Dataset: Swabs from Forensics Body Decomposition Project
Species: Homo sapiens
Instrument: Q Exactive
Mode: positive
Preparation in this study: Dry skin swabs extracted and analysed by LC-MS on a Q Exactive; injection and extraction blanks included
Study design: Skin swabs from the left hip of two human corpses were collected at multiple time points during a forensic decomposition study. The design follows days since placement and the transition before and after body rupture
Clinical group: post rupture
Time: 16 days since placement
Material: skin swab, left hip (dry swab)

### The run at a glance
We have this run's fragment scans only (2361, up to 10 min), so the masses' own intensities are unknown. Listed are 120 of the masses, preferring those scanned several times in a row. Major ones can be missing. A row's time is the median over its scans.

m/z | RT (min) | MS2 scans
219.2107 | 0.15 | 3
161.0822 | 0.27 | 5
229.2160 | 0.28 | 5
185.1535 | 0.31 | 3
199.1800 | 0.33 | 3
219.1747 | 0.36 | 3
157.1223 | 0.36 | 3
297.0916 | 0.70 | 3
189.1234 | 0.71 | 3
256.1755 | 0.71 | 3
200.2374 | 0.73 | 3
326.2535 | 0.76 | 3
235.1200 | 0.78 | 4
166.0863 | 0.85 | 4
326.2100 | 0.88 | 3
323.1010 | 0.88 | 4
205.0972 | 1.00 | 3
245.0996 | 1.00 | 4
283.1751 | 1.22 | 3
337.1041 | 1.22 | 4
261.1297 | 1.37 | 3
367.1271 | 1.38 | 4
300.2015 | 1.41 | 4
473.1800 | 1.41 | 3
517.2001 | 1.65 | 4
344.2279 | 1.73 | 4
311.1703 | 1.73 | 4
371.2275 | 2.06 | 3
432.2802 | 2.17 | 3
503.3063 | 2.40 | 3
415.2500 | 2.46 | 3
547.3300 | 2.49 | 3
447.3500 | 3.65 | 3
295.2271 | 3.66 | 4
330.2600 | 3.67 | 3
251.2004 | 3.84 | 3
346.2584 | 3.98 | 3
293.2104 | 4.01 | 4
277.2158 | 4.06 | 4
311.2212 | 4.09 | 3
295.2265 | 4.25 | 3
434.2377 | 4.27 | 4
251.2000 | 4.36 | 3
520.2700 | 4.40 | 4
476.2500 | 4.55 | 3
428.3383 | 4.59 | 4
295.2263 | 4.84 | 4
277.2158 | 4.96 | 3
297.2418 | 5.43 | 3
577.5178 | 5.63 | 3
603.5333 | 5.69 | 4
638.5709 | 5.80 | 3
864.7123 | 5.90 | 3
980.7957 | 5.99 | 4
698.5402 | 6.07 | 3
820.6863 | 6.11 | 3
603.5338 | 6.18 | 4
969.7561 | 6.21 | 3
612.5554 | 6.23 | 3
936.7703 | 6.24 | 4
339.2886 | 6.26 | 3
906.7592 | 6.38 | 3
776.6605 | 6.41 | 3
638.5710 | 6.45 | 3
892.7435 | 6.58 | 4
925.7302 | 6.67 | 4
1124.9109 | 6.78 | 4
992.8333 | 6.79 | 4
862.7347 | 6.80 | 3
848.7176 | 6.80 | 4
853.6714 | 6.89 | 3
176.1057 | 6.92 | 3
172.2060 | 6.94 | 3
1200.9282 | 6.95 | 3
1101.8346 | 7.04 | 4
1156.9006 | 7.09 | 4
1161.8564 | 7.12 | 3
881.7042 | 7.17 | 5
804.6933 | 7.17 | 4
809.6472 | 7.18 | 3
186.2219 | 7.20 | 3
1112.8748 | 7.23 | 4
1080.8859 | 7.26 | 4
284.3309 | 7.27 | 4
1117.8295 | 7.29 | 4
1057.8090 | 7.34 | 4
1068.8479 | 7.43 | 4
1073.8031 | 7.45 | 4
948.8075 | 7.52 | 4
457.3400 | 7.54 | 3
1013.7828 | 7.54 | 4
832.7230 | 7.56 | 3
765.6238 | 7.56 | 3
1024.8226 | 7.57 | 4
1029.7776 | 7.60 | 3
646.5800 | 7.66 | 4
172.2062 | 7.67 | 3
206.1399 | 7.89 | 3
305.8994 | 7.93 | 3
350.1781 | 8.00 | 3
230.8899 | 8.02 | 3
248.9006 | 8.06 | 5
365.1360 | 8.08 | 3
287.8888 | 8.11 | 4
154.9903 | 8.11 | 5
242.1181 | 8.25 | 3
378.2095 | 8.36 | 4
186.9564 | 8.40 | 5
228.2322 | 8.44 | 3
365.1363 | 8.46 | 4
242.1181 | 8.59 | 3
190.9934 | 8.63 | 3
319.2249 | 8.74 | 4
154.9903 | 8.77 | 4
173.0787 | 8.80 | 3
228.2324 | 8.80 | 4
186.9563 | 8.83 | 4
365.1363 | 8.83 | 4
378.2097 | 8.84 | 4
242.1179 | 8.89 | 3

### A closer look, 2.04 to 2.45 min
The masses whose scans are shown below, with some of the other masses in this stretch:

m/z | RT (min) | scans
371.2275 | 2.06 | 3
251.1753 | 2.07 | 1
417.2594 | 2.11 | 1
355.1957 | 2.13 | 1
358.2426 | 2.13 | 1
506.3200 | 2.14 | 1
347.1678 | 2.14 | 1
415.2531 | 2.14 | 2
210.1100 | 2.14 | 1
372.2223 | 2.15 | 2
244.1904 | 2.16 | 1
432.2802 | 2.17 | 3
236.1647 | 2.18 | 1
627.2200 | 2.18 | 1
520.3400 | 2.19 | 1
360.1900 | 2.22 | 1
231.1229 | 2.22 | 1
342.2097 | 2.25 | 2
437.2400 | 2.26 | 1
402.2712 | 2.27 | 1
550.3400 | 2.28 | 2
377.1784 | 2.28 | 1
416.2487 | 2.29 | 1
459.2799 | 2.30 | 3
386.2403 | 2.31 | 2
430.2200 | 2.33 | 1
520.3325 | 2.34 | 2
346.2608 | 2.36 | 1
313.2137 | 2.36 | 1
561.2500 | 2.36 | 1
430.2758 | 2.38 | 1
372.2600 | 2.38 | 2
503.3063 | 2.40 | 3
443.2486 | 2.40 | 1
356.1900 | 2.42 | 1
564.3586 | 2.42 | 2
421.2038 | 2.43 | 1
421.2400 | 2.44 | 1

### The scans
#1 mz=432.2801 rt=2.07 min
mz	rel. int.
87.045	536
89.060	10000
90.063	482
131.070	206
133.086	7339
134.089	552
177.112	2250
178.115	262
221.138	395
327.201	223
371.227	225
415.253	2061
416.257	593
Likely Nonaethylene glycol, OCCOCCOCCOCCOCCOCCOCCOCCOCCO (C18H38O10, [M+NH4]+). (p = 0.88). Class: Organooxygen compounds.
Candidates for C18H38O10 [M+NH4]+, with the chance of each: 88% Nonaethylene glycol, OCCOCCOCCOCCOCCOCCOCCOCCOCCO | 12% not listed
Annotated peaks: 415.253 C18H39O10+ loss of NH3 | 177.112 C8H17O4+ (piece *CCOCCOCCOCCO) | 89.060 C4H9O2+ (piece *CCOCCO) | 87.045 C4H7O2+

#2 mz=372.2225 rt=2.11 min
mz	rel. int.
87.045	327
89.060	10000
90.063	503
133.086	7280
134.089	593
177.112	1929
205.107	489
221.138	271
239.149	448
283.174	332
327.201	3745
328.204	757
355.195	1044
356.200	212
Ion C15H34NO9+, likely [M+NH4]+ of C15H30O9; structure open. (p = 0.96). Class: Carboxylic acids and derivatives.
Candidates for C15H30O9 [M+NH4]+, with the chance of each: 43% O=C(O)CCOCCOCCOCCOCCOCCOCCO | 9% COC(=O)COCCOCCOCCOCCOCCOCCO | 48% not listed
Annotated peaks: 355.195 C15H31O9+ loss of NH3 | 327.201 C14H31O8+ loss of CH3NO | 239.149 C10H23O6+ loss of C5H11NO3 | 177.112 C8H17O4+ loss of C7H17NO5 | 89.060 C4H9O2+

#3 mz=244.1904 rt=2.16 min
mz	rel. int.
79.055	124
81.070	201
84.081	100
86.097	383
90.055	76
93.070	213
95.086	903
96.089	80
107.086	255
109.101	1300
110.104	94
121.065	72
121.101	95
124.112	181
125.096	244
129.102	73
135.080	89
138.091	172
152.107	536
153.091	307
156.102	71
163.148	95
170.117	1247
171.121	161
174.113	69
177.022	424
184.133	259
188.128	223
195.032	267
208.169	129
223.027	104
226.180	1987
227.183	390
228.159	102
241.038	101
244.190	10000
Ion C13H26NO3+, likely [M+H]+ of C13H25NO3; structure open. (p = 0.78).
Annotated peaks: 244.190 precursor | 228.159 C12H22NO3+ loss of CH4 | 226.180 C13H24NO2+ loss of H2O | 208.169 C13H22NO+ loss of 2 H2O | 188.128 C9H18NO3+ loss of C4H8 | 184.133 C10H18NO2+ loss of C3H8O | 170.117 C9H16NO2+ loss of C4H10O | 163.148 C12H19+ | 125.096 C8H13O+ loss of C5H13NO2 | 124.112 C8H14N+ loss of C5H12O3 | 121.101 C9H13+ | 109.101 C8H13+ loss of C5H13NO3 | 107.086 C8H11+ | 95.086 C7H11+ loss of C6H15NO3 | 93.070 C7H9+ | 86.097 C5H12N+ loss of C8H14O3 | 84.081 C5H10N+ loss of C8H16O3 | 81.070 C6H9+ loss of C7H17NO3 | 79.055 C6H7+

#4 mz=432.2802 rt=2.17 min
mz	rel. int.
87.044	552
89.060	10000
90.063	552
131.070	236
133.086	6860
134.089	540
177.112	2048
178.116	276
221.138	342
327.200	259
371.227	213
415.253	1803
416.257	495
Likely Nonaethylene glycol, OCCOCCOCCOCCOCCOCCOCCOCCOCCO (C18H38O10, [M+NH4]+). (p = 0.88). Class: Organooxygen compounds.
Candidates for C18H38O10 [M+NH4]+, with the chance of each: 88% Nonaethylene glycol, OCCOCCOCCOCCOCCOCCOCCOCCOCCO | 12% not listed
Annotated peaks: 415.253 C18H39O10+ loss of NH3 | 177.112 C8H17O4+ (piece *CCOCCOCCOCCO) | 89.060 C4H9O2+ (piece *CCOCCO) | 87.044 C4H7O2+

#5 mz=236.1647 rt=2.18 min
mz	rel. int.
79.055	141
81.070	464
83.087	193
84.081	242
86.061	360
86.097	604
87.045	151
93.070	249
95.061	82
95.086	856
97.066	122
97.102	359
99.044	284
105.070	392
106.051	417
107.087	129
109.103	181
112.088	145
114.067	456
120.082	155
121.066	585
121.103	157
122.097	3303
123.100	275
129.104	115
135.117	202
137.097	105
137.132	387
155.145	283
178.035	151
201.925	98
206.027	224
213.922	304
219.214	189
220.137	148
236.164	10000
Ion formula probably C14H22NO2+. (p = 0.88).
Annotated peaks: 236.164 precursor | 137.132 C10H17+ loss of C4H5NO2 | 135.117 C10H15+ loss of C4H7NO2 | 122.097 C8H12N+ loss of C6H10O2 | 105.070 C8H9+ loss of C6H13NO2 | 99.044 C5H7O2+ loss of C9H15N | 97.102 C7H13+ loss of C7H9NO2 | 95.086 C7H11+ loss of C7H11NO2 | 93.070 C7H9+ loss of C7H13NO2 | 86.097 C5H12N+ loss of C9H10O2 | 86.061 C4H8NO+ loss of C10H14O | 84.081 C5H10N+ loss of C9H12O2 | 81.070 C6H9+ loss of C8H13NO2

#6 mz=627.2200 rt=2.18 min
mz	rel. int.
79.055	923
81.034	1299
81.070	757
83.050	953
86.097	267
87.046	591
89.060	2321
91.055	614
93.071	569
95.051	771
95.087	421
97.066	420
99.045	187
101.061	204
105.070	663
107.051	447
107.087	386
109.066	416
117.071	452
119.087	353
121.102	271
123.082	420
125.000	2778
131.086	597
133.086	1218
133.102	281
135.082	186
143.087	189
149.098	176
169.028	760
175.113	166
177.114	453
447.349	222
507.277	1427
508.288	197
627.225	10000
Fragments with one fitting formula: 131.086 C10H11+, 121.102 C9H13+, 105.070 C8H9+, 101.061 C5H9O2+, 99.045 C5H7O2+, 91.055 C7H7+, 89.060 C4H9O2+, 86.097 C5H12N+, 83.050 C5H7O+, 81.070 C6H9+, 81.034 C5H5O+, 79.055 C6H7+. Often a marker: 91.055 (benzyl or tropylium), 89.060 (polyethylene glycol unit); isomers are possible.

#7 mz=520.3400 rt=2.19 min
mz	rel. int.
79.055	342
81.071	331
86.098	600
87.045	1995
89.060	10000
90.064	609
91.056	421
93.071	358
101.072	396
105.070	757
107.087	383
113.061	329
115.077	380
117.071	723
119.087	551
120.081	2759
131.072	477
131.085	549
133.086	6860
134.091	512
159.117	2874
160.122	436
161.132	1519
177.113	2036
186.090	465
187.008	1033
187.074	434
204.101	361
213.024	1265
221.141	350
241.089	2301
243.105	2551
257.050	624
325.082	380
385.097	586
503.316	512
Fragments with one fitting formula: 161.132 C12H17+, 159.117 C12H15+, 131.085 C10H11+, 120.081 C8H10N+, 105.070 C8H9+, 89.060 C4H9O2+, 87.045 C4H7O2+. Often a marker: 120.081 (phenylalanine immonium), 89.060 (polyethylene glycol unit); isomers are possible.

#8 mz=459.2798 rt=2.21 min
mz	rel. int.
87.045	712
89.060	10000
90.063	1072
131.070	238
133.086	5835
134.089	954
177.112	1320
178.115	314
Formula C20H42O11, ion [M+H]+. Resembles decaethylene glycol (OCCOCCOCCOCCOCCOCCOCCOCCOCCOCCO) but not peak for peak; possibly an isomer. Compound class: Organic oxygen compounds > Organooxygen compounds.
Annotated peaks: 177.112 C8H17O4+ | 131.070 C6H11O3+ | 89.060 C4H9O2+ | 87.045 C4H7O2+

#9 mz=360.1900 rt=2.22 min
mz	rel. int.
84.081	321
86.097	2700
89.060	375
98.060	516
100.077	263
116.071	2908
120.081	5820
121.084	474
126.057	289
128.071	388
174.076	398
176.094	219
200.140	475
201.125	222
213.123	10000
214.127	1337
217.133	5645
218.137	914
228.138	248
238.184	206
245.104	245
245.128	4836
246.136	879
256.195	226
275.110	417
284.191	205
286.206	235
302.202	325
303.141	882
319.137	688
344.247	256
[M+H]+ of C19H25N3O4; probably Phe-Pro-Pro, NC(Cc1ccccc1)C(=O)N1CCCC1C(=O)N1CCCC1C(=O)O or a near isomer. (p = 0.73). Class: Polypeptides.
Annotated peaks: 245.128 C14H17N2O2+ loss of C5H9NO2 | 217.133 C13H17N2O+ loss of C6H9NO3 | 213.123 C10H17N2O3+ loss of C9H9NO | 200.140 C9H18N3O2+ loss of C10H8O2 | 120.081 C8H10N+ | 116.071 C5H10NO2+ | 98.060 C5H8NO+ | 86.097 C5H12N+

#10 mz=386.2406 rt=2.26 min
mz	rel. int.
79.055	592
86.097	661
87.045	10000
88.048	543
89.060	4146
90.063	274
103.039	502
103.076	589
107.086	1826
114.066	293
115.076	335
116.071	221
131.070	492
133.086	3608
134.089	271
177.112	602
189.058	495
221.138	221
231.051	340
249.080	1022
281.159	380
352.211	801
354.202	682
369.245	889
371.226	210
Ion C16H36NO9+, likely [M+NH4]+ of C16H32O9; structure open. A better scan would help confirm this. (p = 0.82).
Annotated peaks: 177.112 C8H17O4+ | 131.070 C6H11O3+ | 107.086 C8H11+ | 103.076 C5H11O2+ | 103.039 C4H7O3+ | 89.060 C4H9O2+ | 87.045 C4H7O2+ | 79.055 C6H7+

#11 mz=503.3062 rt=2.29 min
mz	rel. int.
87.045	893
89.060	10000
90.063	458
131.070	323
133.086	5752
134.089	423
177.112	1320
[M+H]+ of undecaethylene glycol (C22H46O12); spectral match. OCCOCCOCCOCCOCCOCCOCCOCCOCCOCCOCCO. (Organic oxygen compounds / Organooxygen compounds).
Annotated peaks: 177.112 C8H17O4+ (piece *CCOCCOCCOCCO) | 131.070 C6H11O3+ | 89.060 C4H9O2+ (piece *CCOCCO) | 87.045 C4H7O2+

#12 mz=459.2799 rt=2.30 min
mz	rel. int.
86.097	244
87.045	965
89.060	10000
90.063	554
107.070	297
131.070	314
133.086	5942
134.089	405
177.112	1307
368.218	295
[M+H]+ of C20H42O11. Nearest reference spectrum decaethylene glycol, OCCOCCOCCOCCOCCOCCOCCOCCOCCOCCO; the fit is partial, so an isomer is as likely. Belongs to Organic oxygen compounds / Organooxygen compounds.
Annotated peaks: 177.112 C8H17O4+ | 131.070 C6H11O3+ | 107.070 C4H11O3+ | 89.060 C4H9O2+ | 87.045 C4H7O2+

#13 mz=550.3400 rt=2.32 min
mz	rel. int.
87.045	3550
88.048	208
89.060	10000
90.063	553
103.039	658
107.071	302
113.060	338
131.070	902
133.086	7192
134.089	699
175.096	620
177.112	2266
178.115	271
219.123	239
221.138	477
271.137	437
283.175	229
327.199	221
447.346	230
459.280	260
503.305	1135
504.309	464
Ion C23H52NO13+, likely [M+NH4]+ of C23H48O13; structure open. (p = 0.86).
Annotated peaks: 503.305 C22H47O12+ loss of CH5NO | 221.138 C10H21O5+ | 177.112 C8H17O4+ | 175.096 C8H15O4+ | 131.070 C6H11O3+ | 103.039 C4H7O3+ | 89.060 C4H9O2+ | 87.045 C4H7O2+

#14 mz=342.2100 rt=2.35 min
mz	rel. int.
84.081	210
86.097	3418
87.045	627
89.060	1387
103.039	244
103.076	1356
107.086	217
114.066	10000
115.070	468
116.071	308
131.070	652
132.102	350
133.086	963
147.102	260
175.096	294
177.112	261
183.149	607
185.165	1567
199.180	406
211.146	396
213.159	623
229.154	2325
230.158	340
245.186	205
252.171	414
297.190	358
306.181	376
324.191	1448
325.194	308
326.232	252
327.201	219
Fragments with one fitting formula: 103.076 C5H11O2+, 89.060 C4H9O2+, 87.045 C4H7O2+, 86.097 C5H12N+. Often a marker: 86.097 (leucine or isoleucine immonium); isomers are possible.

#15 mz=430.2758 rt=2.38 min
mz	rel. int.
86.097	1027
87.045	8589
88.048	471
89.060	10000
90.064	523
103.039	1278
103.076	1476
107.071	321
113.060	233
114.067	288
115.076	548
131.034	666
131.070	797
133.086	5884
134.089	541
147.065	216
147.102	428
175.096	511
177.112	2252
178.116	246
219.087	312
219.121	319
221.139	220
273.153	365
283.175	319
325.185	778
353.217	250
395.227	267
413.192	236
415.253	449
Fragments with one fitting formula: 103.076 C5H11O2+, 103.039 C4H7O3+, 89.060 C4H9O2+, 87.045 C4H7O2+, 86.097 C5H12N+. Often a marker: 89.060 (polyethylene glycol unit); isomers are possible.

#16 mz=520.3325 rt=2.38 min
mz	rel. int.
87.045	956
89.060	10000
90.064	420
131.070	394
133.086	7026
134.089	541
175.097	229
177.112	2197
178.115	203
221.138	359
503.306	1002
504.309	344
Appears at about the same time as scan 11, and the two masses fit one molecule, C22H46O12, as [M+H]+ there and [M+NH4]+ here. Level 2: undecaethylene glycol | C22H46O12 | [M+NH4]+ | OCCOCCOCCOCCOCCOCCOCCOCCOCCOCCOCCO. Class: Organic oxygen compounds > Organooxygen compounds.
Annotated peaks: 503.306 C22H47O12+ loss of NH3 | 221.138 C10H21O5+ (piece *CCOCCOCCOCCOCCO) | 177.112 C8H17O4+ (piece *CCOCCOCCOCCO) | 175.097 C8H15O4+ | 131.070 C6H11O3+ | 89.060 C4H9O2+ (piece *CCOCCO) | 87.045 C4H7O2+

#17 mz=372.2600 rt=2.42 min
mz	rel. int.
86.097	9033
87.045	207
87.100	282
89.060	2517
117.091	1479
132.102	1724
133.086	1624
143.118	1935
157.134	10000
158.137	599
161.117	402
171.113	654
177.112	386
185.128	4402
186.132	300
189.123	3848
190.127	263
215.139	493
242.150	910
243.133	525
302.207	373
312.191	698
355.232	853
Ion C17H34N5O4+, likely [M+H]+ of C17H33N5O4; structure open. (p = 0.80). Class: Carboxylic acids and derivatives.
Candidates for C17H33N5O4 [M+H]+, with the chance of each: 11% CCC(C)C(NC(=O)C(C)NC(=O)C(NC(=O)C(C)N)C(C)C)C(N)=O (in silico) | 3% CCC(C)C(NC(=O)CNC(=O)C(CCCCN(C)C)NC=O)C(N)=O (in silico) | 86% not listed
Annotated peaks: 312.191 C15H26N3O4+ loss of C2H8N2 | 242.150 C11H20N3O3+ loss of C6H14N2O | 215.139 C10H19N2O3+ loss of C7H15N3O | 189.123 C8H17N2O3+ loss of C9H17N3O | 185.128 C9H17N2O2+ loss of C8H17N3O2 | 171.113 C8H15N2O2+ | 161.117 C8H17O3+ | 157.134 C8H17N2O+ | 143.118 C7H15N2O+ | 132.102 C6H14NO2+ | 117.091 C6H13O2+ | 86.097 C5H12N+

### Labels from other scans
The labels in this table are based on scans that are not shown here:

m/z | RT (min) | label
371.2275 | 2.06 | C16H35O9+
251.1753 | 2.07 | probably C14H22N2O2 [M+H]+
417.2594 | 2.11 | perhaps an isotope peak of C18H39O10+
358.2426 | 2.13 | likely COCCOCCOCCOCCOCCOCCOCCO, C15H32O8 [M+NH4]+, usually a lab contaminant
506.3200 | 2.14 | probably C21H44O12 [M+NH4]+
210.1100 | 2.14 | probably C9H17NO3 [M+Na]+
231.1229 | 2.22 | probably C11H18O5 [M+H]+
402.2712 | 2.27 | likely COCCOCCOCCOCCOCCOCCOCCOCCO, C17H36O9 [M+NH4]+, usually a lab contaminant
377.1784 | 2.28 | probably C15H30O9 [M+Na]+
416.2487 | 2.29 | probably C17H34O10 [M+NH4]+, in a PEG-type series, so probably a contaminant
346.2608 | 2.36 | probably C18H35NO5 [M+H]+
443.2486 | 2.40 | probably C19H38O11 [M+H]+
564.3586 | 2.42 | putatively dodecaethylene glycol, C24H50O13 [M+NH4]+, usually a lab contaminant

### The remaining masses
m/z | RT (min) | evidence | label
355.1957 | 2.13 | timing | probably [M+H]+ of the molecule that gives 372.2223 (C15H30O9), in a PEG-type series, so probably a contaminant
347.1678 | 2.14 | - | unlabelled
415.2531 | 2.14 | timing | probably [M+H]+ of the molecule that gives 432.2802 (likely Nonaethylene glycol), usually a lab contaminant
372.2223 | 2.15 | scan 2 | probably C15H30O9 [M+NH4]+, in a PEG-type series, so probably a contaminant
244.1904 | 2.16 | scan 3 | probably C13H25NO3 [M+H]+
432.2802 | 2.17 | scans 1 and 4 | likely Nonaethylene glycol, C18H38O10 [M+NH4]+, usually a lab contaminant
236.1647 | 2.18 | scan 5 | tentatively C14H22NO2+
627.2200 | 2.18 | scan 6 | unlabelled
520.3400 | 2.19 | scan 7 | unlabelled
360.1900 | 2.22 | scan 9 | likely Phe-Pro-Pro or an isomer, C19H25N3O4 [M+H]+
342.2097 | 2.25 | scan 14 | unlabelled
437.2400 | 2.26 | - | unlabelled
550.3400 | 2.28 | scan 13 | probably C23H48O13 [M+NH4]+
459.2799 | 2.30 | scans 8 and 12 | tentatively decaethylene glycol or an isomer, C20H42O11 [M+H]+, usually a lab contaminant
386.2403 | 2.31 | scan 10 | probably C16H32O9 [M+NH4]+, in a PEG-type series, so probably a contaminant
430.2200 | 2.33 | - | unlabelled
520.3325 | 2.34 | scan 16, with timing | probably [M+NH4]+ of the molecule that gives 503.3063 (putatively undecaethylene glycol), usually a lab contaminant
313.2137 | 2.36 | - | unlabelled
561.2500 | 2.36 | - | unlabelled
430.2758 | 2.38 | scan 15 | unlabelled
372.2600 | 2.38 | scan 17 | probably C17H33N5O4 [M+H]+
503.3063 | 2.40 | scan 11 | putatively undecaethylene glycol, C22H46O12 [M+H]+, usually a lab contaminant
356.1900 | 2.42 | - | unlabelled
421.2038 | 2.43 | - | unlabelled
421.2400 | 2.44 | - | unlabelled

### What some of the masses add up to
- At 2.15 min, 2 masses probably come from one molecule, C15H30O9, in a PEG-type series, so probably a contaminant: 372.2223 [M+NH4]+ and 355.1957 [M+H]+.
- At 2.17 min, 2 masses probably come from one molecule, likely Nonaethylene glycol (C18H38O10), usually a lab contaminant: 432.2802 [M+NH4]+ and 415.2531 [M+H]+.
- At 2.40 min, 2 masses probably come from one molecule, putatively undecaethylene glycol (C22H46O12), usually a lab contaminant: 503.3063 [M+H]+ and 520.3325 [M+NH4]+.